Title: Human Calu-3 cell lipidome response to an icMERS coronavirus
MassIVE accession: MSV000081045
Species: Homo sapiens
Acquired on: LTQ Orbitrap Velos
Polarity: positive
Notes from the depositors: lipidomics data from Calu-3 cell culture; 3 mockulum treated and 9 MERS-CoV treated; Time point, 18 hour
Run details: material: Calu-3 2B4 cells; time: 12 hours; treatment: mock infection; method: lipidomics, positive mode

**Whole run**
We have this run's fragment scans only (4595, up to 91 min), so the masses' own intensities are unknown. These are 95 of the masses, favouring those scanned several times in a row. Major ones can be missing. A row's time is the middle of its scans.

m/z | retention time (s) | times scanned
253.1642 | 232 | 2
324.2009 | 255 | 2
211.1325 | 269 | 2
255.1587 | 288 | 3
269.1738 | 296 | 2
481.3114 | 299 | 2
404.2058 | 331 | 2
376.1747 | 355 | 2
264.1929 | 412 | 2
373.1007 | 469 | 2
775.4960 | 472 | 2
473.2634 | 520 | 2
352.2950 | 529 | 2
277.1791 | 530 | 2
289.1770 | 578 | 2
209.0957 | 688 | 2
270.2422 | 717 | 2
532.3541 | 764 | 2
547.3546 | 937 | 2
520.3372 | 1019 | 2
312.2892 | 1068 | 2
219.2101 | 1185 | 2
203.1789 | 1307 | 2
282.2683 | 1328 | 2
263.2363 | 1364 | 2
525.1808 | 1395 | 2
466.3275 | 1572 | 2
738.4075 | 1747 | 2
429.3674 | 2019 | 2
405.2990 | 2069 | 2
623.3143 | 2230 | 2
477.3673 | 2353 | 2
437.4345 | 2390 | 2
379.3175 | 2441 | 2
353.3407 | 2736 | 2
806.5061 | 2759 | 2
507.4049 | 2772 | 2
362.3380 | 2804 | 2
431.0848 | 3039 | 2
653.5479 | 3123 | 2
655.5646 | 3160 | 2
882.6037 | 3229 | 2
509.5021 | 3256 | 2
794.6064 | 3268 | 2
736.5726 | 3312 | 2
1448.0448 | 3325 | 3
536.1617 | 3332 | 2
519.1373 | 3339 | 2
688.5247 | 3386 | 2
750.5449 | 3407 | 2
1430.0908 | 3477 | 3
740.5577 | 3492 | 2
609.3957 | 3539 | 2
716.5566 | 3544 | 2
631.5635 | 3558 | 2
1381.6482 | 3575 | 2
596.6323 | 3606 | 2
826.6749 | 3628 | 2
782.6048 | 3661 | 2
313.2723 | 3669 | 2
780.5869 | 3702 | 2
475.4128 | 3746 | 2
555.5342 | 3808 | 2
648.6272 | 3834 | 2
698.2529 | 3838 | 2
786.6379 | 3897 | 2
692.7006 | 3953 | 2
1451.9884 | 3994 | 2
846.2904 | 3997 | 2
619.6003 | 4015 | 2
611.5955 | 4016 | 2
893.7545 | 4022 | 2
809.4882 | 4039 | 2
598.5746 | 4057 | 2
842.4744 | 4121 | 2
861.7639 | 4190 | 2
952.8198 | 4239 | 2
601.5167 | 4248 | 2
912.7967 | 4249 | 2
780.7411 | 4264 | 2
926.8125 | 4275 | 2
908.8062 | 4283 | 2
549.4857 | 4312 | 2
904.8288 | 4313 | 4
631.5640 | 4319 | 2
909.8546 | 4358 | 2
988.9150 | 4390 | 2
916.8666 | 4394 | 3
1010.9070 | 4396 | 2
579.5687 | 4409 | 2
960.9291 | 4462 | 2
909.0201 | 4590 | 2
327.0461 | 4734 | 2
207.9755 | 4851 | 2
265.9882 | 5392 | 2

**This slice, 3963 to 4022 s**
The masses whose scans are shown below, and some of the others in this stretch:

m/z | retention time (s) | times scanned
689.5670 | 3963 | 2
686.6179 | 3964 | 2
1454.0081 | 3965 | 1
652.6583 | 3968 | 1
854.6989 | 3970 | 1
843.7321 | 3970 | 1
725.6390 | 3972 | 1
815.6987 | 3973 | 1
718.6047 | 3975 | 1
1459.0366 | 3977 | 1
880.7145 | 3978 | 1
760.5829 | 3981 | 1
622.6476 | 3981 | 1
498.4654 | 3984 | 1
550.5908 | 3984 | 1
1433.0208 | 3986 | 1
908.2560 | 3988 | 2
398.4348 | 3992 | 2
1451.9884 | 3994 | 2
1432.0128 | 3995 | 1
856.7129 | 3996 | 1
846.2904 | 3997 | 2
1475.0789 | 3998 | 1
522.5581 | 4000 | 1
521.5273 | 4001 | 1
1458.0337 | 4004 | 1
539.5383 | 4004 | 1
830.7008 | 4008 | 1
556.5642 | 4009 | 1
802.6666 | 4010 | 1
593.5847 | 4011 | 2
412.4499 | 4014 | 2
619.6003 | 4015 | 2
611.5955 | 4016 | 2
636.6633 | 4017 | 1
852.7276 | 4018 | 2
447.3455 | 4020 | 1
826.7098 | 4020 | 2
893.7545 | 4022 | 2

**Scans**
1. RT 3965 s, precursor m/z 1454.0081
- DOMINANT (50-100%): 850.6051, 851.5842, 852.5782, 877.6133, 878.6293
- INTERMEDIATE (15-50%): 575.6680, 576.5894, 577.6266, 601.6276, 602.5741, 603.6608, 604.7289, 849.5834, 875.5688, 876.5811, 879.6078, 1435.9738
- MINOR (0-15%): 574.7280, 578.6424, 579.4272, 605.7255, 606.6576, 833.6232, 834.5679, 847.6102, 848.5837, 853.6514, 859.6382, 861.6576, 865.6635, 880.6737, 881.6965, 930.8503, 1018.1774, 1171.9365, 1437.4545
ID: Ion formula probably C81H147O17P2+. This ion alone may not settle the call. Some main peaks are unassigned, so the spectrum may be mixed.

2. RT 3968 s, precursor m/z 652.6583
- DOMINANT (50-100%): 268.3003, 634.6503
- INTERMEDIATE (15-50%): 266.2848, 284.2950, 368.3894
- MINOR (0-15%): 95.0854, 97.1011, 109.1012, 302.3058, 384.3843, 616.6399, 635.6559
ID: [M+H]+ of Cer 42:0;O2, C42H85NO3; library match, given at the level the spectrum supports. Belongs to ceramide.
Annotated peaks: 634.6503 C42H84NO2+; 616.6399 C42H82NO+; 368.3894 C24H50NO+; 302.3058 C18H40NO2+; 284.2950 C18H38NO+; 268.3003 C18H38N+; 266.2848 C18H36N+; 109.1012 C8H13+; 97.1011 C7H13+; 95.0854 C7H11+

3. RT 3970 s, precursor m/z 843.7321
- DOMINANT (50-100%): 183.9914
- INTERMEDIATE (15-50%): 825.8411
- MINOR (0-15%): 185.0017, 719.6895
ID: A weak lead: SM 44:1;O2, C49H99N2O6P, [M+H]+. This scan alone may not settle the call. (p = 0.68).
Annotated peaks: 183.9914 C7H5O4P+•

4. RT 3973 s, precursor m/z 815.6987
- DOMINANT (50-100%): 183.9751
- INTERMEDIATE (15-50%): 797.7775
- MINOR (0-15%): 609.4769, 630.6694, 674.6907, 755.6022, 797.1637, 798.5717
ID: Ion formula probably C47H96N2O6P+. This scan alone may not settle the call.

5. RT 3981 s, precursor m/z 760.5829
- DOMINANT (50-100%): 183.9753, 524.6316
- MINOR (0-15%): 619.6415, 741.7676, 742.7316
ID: Ion formula probably C42H83NO8P+. This scan alone may not settle the call.

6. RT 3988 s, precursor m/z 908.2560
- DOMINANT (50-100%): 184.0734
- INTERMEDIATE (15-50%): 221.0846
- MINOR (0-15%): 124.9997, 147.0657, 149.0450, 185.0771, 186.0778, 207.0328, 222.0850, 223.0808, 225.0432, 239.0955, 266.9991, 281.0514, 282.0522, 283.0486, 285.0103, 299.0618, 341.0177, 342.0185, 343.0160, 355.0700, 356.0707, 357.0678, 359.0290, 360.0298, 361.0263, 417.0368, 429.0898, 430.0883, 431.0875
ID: Likely siloxane background ion. (p = 0.95)

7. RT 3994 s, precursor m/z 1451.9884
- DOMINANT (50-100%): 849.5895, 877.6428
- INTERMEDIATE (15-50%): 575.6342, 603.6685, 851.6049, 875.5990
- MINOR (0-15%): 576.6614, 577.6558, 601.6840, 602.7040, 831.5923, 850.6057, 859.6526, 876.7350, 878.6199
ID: Ion formula probably C79H146NaO17P2+. This scan alone may not settle the call. Some main peaks are unassigned, so the spectrum may be mixed.

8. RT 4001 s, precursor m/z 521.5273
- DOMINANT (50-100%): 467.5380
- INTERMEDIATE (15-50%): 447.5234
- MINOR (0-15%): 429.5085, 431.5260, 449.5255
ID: Likely inorganic or metal-containing ion. This scan alone may not settle the call. (p = 0.78)

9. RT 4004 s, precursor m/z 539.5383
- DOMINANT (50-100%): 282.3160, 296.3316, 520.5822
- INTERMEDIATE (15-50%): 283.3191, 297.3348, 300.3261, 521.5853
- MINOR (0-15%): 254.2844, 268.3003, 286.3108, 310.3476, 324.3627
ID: Ion formula C35H71O3+; adduct and structure open. This scan alone may not settle the call.

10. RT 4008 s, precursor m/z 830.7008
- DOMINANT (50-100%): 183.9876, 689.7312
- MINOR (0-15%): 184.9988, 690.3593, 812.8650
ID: Ion formula probably C48H97NO7P+. This scan alone may not settle the call.

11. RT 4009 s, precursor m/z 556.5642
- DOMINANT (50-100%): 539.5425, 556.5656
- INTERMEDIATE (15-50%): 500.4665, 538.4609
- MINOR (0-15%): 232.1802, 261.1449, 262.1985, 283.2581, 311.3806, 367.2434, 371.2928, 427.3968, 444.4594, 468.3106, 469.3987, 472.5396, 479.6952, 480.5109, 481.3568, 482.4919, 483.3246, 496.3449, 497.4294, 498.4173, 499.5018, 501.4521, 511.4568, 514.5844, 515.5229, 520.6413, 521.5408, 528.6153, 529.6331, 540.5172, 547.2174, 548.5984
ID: Ion formula probably C35H74NO3+.

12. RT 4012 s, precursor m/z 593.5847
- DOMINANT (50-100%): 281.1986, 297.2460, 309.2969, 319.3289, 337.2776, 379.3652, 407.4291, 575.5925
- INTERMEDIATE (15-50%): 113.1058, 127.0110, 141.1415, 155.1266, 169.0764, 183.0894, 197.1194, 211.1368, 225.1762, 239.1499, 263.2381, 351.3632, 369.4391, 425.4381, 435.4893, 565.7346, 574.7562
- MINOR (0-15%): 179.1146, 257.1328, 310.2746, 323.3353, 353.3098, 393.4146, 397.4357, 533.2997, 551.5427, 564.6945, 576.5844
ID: Ion formula probably C39H77O3+. This scan alone may not settle the call.

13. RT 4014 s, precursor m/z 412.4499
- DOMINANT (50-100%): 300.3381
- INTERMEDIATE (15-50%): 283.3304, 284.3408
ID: Ion formula probably C27H58NO+. This scan alone may not settle the call.

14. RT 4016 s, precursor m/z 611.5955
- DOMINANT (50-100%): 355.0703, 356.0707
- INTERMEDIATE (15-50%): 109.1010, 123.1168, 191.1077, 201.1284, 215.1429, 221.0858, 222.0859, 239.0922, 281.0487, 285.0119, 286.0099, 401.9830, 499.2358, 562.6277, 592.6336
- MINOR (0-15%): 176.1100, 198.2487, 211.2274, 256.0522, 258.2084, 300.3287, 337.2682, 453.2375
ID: Low-mass fragments fit 123.1168 C9H15+, 109.1010 C8H13+.

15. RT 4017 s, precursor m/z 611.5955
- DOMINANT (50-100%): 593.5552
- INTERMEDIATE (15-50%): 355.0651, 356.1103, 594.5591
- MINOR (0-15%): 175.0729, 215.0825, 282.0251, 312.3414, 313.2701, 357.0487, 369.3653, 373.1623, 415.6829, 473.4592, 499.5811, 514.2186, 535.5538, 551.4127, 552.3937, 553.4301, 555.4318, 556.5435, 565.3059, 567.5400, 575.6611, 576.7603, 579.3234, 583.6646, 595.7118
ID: Ion formula probably C39H79O4+. This scan alone may not settle the call.

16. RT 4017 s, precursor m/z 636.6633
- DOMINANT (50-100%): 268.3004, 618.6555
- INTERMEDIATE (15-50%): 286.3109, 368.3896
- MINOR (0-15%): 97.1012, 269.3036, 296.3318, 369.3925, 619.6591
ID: [M+H]+ of C42H85NO2; a weak lead is N-[(2S,3R)-3-hydroxyoctadecan-2-yl]tetracosanamide, CCCCCCCCCCCCCCCCCCCCCCCC(=O)NC(C)C(O)CCCCCCCCCCCCCCC or something close to it. (p = 0.52).
Annotated peaks: 618.6555 C42H84NO+; 368.3896 C24H50NO+; 296.3318 C20H42N+; 286.3109 C18H40NO+; 268.3004 C18H38N+

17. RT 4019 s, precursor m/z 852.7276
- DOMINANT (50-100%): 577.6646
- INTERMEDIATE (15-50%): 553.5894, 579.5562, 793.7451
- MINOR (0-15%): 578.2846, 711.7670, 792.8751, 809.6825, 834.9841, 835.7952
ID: Ion formula probably C51H98NO8+. This scan alone may not settle the call.

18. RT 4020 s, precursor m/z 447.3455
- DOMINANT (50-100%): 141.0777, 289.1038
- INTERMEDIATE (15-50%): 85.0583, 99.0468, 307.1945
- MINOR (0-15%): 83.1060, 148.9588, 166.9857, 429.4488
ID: Ion formula probably C28H47O4+. This scan alone may not settle the call. Some main peaks are unassigned, so the spectrum may be mixed.

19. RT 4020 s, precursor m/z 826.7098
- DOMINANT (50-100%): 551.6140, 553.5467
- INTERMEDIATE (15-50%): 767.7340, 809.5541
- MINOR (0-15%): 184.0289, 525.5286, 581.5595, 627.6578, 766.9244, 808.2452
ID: Ion formula C49H96NO8+; adduct and structure open. This scan alone may not settle the call.

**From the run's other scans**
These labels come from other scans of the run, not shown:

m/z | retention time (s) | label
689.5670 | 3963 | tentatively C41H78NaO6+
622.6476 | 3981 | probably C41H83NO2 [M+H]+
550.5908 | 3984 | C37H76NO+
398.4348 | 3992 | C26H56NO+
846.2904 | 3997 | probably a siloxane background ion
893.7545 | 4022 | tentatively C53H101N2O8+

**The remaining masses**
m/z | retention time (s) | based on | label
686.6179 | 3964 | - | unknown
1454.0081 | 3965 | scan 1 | tentatively C81H147O17P2+ (the spectrum may be mixed)
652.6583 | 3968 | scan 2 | putatively Cer 42:0;O2, C42H85NO3 [M+H]+
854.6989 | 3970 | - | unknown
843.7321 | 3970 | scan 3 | tentatively SM 44:1;O2, C49H99N2O6P [M+H]+
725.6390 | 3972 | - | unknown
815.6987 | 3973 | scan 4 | tentatively C47H96N2O6P+
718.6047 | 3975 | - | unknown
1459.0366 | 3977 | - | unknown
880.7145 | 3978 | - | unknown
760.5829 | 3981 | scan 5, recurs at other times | tentatively C42H83NO8P+ (perhaps background, or a peak's tail)
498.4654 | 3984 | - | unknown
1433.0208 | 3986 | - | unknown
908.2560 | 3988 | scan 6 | probably a siloxane background ion
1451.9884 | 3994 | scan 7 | tentatively C79H146NaO17P2+ (the spectrum may be mixed)
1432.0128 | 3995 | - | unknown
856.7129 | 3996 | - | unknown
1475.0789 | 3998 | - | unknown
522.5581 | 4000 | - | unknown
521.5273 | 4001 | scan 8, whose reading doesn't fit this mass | unknown
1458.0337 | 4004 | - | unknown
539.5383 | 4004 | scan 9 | probably C35H71O3+
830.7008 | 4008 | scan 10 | tentatively C48H97NO7P+
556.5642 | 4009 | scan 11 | tentatively C35H74NO3+
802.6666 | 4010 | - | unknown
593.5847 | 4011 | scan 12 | tentatively C39H77O3+
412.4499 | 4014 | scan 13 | tentatively C27H58NO+
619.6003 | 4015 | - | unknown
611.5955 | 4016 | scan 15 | tentatively C39H79O4+
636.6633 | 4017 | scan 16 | tentatively N-[(2S,3R)-3-hydroxyoctadecan-2-yl]tetracosanamide or an isomer, C42H85NO2 [M+H]+
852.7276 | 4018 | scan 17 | tentatively C51H98NO8+
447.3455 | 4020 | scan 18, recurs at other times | tentatively C28H47O4+ (the spectrum may be mixed) (perhaps background, or a peak's tail)
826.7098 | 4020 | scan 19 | probably C49H96NO8+